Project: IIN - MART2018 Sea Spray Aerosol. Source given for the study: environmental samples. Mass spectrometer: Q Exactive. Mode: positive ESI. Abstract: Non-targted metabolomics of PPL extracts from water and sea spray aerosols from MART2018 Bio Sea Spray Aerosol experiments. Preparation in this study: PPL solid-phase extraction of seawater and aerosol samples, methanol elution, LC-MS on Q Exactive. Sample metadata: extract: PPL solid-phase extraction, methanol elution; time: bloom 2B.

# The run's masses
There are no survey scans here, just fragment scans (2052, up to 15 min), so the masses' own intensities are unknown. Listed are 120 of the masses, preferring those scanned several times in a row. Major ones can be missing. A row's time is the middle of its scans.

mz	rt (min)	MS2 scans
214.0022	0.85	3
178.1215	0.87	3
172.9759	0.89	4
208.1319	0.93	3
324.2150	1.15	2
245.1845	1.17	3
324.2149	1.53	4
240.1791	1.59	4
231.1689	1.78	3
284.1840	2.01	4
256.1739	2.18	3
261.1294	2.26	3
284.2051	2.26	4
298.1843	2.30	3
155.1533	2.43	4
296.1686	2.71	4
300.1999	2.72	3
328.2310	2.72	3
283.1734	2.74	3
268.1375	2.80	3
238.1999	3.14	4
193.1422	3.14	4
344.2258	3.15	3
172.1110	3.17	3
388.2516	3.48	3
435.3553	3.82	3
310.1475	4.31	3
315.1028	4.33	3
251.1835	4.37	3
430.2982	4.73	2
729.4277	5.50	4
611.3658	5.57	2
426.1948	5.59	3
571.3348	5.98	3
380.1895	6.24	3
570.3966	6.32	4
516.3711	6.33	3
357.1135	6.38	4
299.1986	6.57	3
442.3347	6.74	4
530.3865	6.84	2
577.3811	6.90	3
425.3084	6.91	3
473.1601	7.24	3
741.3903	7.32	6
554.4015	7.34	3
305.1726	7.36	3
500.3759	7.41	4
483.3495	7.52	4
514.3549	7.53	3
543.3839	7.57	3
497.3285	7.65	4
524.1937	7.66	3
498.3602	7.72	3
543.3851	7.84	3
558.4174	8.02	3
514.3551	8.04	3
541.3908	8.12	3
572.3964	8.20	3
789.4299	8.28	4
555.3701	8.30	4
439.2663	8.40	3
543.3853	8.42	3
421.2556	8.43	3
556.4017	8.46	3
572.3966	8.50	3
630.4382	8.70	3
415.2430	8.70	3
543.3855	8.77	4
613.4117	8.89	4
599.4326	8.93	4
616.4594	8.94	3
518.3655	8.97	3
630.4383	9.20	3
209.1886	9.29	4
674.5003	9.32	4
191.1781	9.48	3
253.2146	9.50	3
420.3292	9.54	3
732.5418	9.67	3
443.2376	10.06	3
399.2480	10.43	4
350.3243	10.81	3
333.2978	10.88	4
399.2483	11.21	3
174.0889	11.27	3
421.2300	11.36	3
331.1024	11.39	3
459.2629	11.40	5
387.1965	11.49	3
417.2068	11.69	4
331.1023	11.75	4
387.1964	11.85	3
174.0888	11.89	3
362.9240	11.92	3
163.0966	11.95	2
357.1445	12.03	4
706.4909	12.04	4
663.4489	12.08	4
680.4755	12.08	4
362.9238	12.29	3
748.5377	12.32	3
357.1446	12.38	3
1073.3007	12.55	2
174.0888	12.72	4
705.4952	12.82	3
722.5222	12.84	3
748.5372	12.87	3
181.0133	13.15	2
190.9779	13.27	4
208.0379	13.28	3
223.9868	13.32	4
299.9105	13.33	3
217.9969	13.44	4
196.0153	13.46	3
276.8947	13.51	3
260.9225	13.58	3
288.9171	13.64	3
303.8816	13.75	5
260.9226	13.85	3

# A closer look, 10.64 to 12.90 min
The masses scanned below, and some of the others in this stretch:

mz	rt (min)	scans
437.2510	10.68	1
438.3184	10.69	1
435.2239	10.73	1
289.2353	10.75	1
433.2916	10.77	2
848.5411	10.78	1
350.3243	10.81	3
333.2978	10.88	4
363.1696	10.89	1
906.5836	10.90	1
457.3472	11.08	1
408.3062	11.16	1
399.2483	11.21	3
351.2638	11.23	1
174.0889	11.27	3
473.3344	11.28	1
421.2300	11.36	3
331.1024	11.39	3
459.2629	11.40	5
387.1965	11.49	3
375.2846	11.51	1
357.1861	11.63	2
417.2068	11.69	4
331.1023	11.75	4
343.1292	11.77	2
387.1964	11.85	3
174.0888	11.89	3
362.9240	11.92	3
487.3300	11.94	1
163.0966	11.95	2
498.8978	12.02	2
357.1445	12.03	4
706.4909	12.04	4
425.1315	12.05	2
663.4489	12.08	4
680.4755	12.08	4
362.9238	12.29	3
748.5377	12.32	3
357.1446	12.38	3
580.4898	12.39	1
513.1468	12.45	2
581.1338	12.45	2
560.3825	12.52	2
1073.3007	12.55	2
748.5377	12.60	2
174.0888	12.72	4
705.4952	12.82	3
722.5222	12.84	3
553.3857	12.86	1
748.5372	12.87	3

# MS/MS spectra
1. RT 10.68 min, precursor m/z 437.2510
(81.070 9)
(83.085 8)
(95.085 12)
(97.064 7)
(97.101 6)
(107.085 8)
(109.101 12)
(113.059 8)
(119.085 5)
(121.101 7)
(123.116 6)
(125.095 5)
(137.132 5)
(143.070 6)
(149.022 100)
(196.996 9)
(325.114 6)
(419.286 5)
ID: Best ion formula, uncertain: C24H37O7+. Another ion of the same compound would help confirm this. Confidence 0.70.
Fragment ions: 81.070: C6H9+ | 83.085: C6H11+ | 95.085: C7H11+ | 97.064: C6H9O+ | 97.101: C7H13+ | 107.085: C8H11+ | 109.101: C8H13+ | 113.059: C6H9O2+ | 119.085: C9H11+ | 121.101: C9H13+ | 123.116: C9H15+ | 125.095: C8H13O+ | 137.132: C10H17+ | 143.070: C7H11O3+ | 149.022: C8H5O3+

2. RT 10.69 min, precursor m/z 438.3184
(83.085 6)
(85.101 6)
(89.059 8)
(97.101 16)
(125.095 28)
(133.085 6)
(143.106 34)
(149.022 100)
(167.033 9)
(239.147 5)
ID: Ion formula C25H44NO5+; adduct and structure open. Confidence 0.94.
Fragment ions: 83.085: C6H11+ | 85.101: C6H13+ | 97.101: C7H13+ | 125.095: C8H13O+ | 143.106: C8H15O2+ | 149.022: C8H5O3+ | 167.033: C8H7O4+

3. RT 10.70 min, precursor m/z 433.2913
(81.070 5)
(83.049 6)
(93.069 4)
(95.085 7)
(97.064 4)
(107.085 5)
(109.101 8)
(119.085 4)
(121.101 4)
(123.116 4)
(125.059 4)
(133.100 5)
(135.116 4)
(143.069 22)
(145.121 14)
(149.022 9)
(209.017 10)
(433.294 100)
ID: Ion formula C26H41O5+; adduct and structure open. Confidence 1.00.
Fragment ions: 81.070: C6H9+ | 83.049: C5H7O+ | 93.069: C7H9+ | 95.085: C7H11+ | 97.064: C6H9O+ | 107.085: C8H11+ | 109.101: C8H13+ | 119.085: C9H11+ | 121.101: C9H13+ | 123.116: C9H15+ | 125.059: C7H9O2+ | 133.100: C10H13+ | 135.116: C10H15+ | 143.069: C7H11O3+ | 145.121: C8H17O2+ | 149.022: C8H5O3+ | 433.294: C26H41O5+ (precursor)

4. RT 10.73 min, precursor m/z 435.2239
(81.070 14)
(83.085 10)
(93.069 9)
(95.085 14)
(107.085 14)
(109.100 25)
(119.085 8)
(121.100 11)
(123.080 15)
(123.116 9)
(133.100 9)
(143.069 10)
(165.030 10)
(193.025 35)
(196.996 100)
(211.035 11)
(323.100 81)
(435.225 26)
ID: Small ions: 143.069 C7H11O3+, 133.100 C10H13+, 123.116 C9H15+, 123.080 C8H11O+, 121.100 C9H13+, 119.085 C9H11+, 109.100 C8H13+, 107.085 C8H11+, 95.085 C7H11+, 93.069 C7H9+, 83.085 C6H11+, 81.070 C6H9+. Formula candidates: C19H41KO6P+ 0.15.

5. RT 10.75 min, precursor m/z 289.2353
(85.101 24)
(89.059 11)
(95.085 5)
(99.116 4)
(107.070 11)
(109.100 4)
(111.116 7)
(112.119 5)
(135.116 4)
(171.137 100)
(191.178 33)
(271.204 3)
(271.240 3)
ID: C16H33O4+; most likely C16H32O4 as [M+H]+. No structure assigned. Confidence 0.99. Likely class: Fatty Acyls.
Fragment ions: 85.101: C6H13+ | 95.085: C7H11+ | 107.070: C4H11O3+ | 109.100: C8H13+ | 111.116: C8H15+ | 135.116: C10H15+ | 171.137: C10H19O2+ | 191.178: C14H23+

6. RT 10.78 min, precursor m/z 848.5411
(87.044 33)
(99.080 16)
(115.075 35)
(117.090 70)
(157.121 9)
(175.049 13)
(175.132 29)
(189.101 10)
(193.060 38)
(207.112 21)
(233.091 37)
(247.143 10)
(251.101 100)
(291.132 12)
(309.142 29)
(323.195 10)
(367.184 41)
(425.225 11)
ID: Small ions: 157.121 C9H17O2+, 117.090 C6H13O2+, 115.075 C6H11O2+, 99.080 C6H11O+, 87.044 C4H7O2+.

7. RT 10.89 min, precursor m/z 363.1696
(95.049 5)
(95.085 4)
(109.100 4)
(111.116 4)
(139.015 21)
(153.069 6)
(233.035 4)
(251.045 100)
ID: Likely 2-Ethylhexyl diphenyl phosphate, CCCCC(CC)COP(=O)(Oc1ccccc1)Oc1ccccc1 (C20H27O4P, [M+H]+). Confidence 0.77. Likely class: Organic phosphoric acids and derivatives.
Fragment ions: 95.049: C6H7O+ (*Oc1ccccc1) | 111.116: C8H15+ | 139.015: C3H8O4P+ | 153.069: C12H9+ | 233.035: C12H10O3P+ (*P(=O)(Oc1ccccc1)Oc1ccccc1) | 251.045: C12H12O4P+ (*OP(=O)(Oc1ccccc1)Oc1ccccc1)
Possible structures for C20H27O4P [M+H]+ (probability): 2-Ethylhexyl diphenyl phosphate, CCCCC(CC)COP(=O)(Oc1ccccc1)Oc1ccccc1 (0.77) | octyl diphenyl phosphate, CCCCCCCCOP(=O)(Oc1ccccc1)Oc1ccccc1 (0.06) | 6-methylheptyl diphenyl phosphate, CC(C)CCCCCOP(=O)(Oc1ccccc1)Oc1ccccc1 (0.05) | octan-2-yl diphenyl phosphate, CCCCCCC(C)OP(=O)(Oc1ccccc1)Oc1ccccc1 (0.03) | none of these (0.09)

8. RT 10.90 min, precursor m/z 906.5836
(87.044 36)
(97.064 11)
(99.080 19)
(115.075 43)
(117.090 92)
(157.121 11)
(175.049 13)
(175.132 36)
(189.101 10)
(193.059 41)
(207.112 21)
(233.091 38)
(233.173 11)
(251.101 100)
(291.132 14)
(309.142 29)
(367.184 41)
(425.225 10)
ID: Small ions: 157.121 C9H17O2+, 117.090 C6H13O2+, 115.075 C6H11O2+, 99.080 C6H11O+, 97.064 C6H9O+, 87.044 C4H7O2+.

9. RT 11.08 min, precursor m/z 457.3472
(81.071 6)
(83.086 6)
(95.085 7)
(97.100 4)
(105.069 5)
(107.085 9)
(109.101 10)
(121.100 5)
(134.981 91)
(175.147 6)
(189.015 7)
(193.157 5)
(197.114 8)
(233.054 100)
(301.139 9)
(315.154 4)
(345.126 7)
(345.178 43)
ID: Best ion formula, uncertain: C24H50NaO6+. Another ion of the same compound would help confirm this.

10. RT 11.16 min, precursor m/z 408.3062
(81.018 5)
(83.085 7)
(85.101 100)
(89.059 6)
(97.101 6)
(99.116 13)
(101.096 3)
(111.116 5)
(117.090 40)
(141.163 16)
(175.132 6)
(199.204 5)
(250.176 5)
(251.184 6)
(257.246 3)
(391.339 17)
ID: Small ions: 141.163 C10H21+, 117.090 C6H13O2+, 99.116 C7H15+, 97.101 C7H13+, 89.059 C4H9O2+, 85.101 C6H13+, 83.085 C6H11+.

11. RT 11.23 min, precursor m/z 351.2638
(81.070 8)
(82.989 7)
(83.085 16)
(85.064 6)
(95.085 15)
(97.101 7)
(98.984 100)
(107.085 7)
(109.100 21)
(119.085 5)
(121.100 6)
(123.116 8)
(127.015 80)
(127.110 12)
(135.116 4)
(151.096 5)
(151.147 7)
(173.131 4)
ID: Best ion formula, uncertain: C18H40O4P+. Confidence 0.69. Likely class: Organic phosphoric acids and derivatives.
Fragment ions: 81.070: C6H9+ | 82.989: H4O3P+ | 83.085: C6H11+ | 85.064: C5H9O+ | 95.085: C7H11+ | 97.101: C7H13+ | 98.984: H4O4P+ | 107.085: C8H11+ | 109.100: C8H13+ | 119.085: C9H11+ | 121.100: C9H13+ | 123.116: C9H15+ | 127.015: C2H8O4P+ | 127.110: C8H15O+ | 135.116: C10H15+ | 151.147: C11H19+ | 173.131: C13H17+
Possible structures for C18H39O4P [M+H]+ (probability): ethyl 14-methylpentadecan-7-yl hydrogen phosphate, CCCCCCC(CCCCCCC(C)C)OP(=O)(O)OCC (0.12) | ethyl hexyl 8-methylnonyl phosphate, CCCCCCOP(=O)(OCC)OCCCCCCCC(C)C (0.05) | octadecyl dihydrogen phosphate, CCCCCCCCCCCCCCCCCCOP(=O)(O)O (0.05) | none of these (0.78)

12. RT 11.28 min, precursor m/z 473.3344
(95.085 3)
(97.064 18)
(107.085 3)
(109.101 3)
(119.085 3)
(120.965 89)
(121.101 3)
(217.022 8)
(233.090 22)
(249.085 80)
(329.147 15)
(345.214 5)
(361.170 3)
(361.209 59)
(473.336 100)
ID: C24H51NaO5P+; most likely C24H51O5P as [M+Na]+. No structure assigned. Confidence 0.96. Likely class: Organic phosphoric acids and derivatives.
Fragment ions: 97.064: C6H9O+ | 233.090: C8H19NaO4P+ | 249.085: C8H19NaO5P+ | 345.214: C16H35NaO4P+ | 361.209: C16H35NaO5P+ | 473.336: C24H51NaO5P+ (precursor)

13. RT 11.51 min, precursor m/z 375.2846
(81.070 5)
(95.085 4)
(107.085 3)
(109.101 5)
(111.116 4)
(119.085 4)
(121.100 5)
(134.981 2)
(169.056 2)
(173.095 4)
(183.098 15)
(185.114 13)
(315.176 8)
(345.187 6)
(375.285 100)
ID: Small ions: 121.100 C9H13+, 119.085 C9H11+, 111.116 C8H15+, 109.101 C8H13+, 107.085 C8H11+, 95.085 C7H11+, 81.070 C6H9+.

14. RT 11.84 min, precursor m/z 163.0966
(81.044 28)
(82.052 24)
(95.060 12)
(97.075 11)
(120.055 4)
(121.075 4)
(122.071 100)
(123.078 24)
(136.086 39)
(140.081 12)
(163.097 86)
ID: Ion formula C8H11N4+; adduct and structure open. Confidence 1.00.
Fragment ions: 81.044: C4H5N2+ (C4H6N2 lost) | 95.060: C5H7N2+ (C3H4N2 lost) | 97.075: C5H9N2+ (C3H2N2 lost) | 121.075: C7H9N2+ (CH2N2 lost) | 122.071: C6H8N3+ (C2H3N lost) | 123.078: C6H9N3+• | 136.086: C7H10N3+ (HCN lost) | 163.097: C8H11N4+ (precursor)

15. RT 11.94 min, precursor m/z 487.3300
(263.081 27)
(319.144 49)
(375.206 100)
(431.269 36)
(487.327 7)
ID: C30H48O3P+; most likely C30H47O3P as [M+H]+. No structure assigned. Confidence 0.98. Likely class: Benzene and substituted derivatives.
Fragment ions: 263.081: C14H16O3P+ | 319.144: C18H24O3P+ | 375.206: C22H32O3P+ | 431.269: C26H40O3P+ (C4H8 lost) | 487.327: C30H48O3P+ (precursor)
Possible structures for C30H47O3P [M+H]+ (probability): CCP(=O)(Oc1ccc(C(C)(C)C)cc1C(C)(C)C)Oc1ccc(C(C)(C)C)cc1C(C)(C)C (in silico) (0.08) | bis(2,4-ditert-butyl-6-methylphenyl) hydrogen phosphite, Cc1cc(C(C)(C)C)cc(C(C)(C)C)c1OP(O)Oc1c(C)cc(C(C)(C)C)cc1C(C)(C)C (0.06) | bis(2,4-ditert-butylphenyl) ethyl phosphite, CCOP(Oc1ccc(C(C)(C)C)cc1C(C)(C)C)Oc1ccc(C(C)(C)C)cc1C(C)(C)C (0.04) | bis(2,6-ditert-butyl-4-methylphenyl) hydrogen phosphite, Cc1cc(C(C)(C)C)c(OP(O)Oc2c(C(C)(C)C)cc(C)cc2C(C)(C)C)c(C(C)(C)C)c1 (0.04) | none of these (0.78)

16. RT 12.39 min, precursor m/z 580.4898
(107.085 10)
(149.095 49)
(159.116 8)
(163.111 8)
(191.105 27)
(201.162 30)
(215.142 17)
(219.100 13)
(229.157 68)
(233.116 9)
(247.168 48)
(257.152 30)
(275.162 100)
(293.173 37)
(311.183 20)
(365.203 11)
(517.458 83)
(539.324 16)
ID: C35H66NO5+; most likely C35H62O5 as [M+NH4]+. No structure assigned. Confidence 0.98.
Fragment ions: 107.085: C8H11+ | 149.095: C10H13O+ | 159.116: C12H15+ | 163.111: C11H15O+ | 191.105: C12H15O2+ | 201.162: C15H21+ | 215.142: C15H19O+ | 219.100: C13H15O3+ | 229.157: C16H21O+ | 233.116: C14H17O3+ | 247.168: C16H23O2+ | 257.152: C17H21O2+ | 275.162: C17H23O3+ | 293.173: C17H25O4+ | 311.183: C17H27O5+ | 517.458: C34H61O3+ (CH5NO2 lost)

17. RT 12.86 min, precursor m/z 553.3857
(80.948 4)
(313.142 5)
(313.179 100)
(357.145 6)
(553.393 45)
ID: C30H58NaO5S+; most likely C30H58O5S as [M+Na]+. No structure assigned. Confidence 0.92. Likely class: Carboxylic acids and derivatives. Another ion of the same compound would help confirm this.
Fragment ions: 313.142: C14H26NaO4S+ | 313.179: C15H30NaO3S+

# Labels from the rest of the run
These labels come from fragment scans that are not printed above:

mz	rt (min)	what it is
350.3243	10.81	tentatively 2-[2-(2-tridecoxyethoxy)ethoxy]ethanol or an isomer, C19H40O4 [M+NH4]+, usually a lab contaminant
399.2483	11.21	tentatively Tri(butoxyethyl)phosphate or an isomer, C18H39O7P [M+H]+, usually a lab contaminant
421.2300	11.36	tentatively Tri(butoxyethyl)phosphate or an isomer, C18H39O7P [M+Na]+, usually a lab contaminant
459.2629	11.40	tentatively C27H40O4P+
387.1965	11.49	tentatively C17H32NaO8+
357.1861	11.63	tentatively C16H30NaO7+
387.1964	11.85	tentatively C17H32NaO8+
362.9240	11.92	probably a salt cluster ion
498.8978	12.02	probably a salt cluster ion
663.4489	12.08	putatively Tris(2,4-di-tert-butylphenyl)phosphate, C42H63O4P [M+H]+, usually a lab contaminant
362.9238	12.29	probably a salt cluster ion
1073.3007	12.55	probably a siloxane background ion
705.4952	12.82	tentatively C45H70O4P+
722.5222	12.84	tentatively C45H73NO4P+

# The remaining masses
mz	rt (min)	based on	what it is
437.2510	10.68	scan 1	tentatively C24H37O7+
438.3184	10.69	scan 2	C25H44NO5+
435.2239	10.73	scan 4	unlabelled
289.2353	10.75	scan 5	probably C16H32O4 [M+H]+
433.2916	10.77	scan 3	C26H41O5+
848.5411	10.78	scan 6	unlabelled
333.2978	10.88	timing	probably [M+H]+ of the molecule that gives 350.3243 (tentatively 2-[2-(2-tridecoxyethoxy)ethoxy]ethanol or an isomer), usually a lab contaminant
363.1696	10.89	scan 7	likely 2-Ethylhexyl diphenyl phosphate, C20H27O4P [M+H]+, usually a lab contaminant
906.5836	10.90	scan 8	unlabelled
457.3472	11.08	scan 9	tentatively C24H50NaO6+
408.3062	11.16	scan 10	unlabelled
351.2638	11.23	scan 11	tentatively C18H40O4P+
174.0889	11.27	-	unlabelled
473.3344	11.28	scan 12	probably C24H51O5P [M+Na]+
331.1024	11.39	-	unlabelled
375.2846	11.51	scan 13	unlabelled
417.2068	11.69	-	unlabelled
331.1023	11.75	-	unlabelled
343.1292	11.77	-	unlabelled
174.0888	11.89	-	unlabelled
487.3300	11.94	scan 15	probably C30H47O3P [M+H]+
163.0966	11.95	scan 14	C8H11N4+
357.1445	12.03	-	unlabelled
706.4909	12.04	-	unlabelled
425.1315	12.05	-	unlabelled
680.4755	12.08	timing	probably [M+NH4]+ of the molecule that gives 663.4489 (putatively Tris(2,4-di-tert-butylphenyl)phosphate), usually a lab contaminant
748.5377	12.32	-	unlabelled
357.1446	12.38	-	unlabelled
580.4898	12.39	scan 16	probably C35H62O5 [M+NH4]+
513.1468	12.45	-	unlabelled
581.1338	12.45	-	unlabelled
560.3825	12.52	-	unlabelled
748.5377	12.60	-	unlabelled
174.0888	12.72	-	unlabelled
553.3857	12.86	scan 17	probably C30H58O5S [M+Na]+
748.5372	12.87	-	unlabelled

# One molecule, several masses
- At 10.81 min, 2 masses probably come from one molecule, tentatively 2-[2-(2-tridecoxyethoxy)ethoxy]ethanol or an isomer (C19H40O4), usually a lab contaminant: 350.3243 [M+NH4]+ and 333.2978 [M+H]+.
- At 12.08 min, 2 masses probably come from one molecule, putatively Tris(2,4-di-tert-butylphenyl)phosphate (C42H63O4P), usually a lab contaminant: 663.4489 [M+H]+ and 680.4755 [M+NH4]+.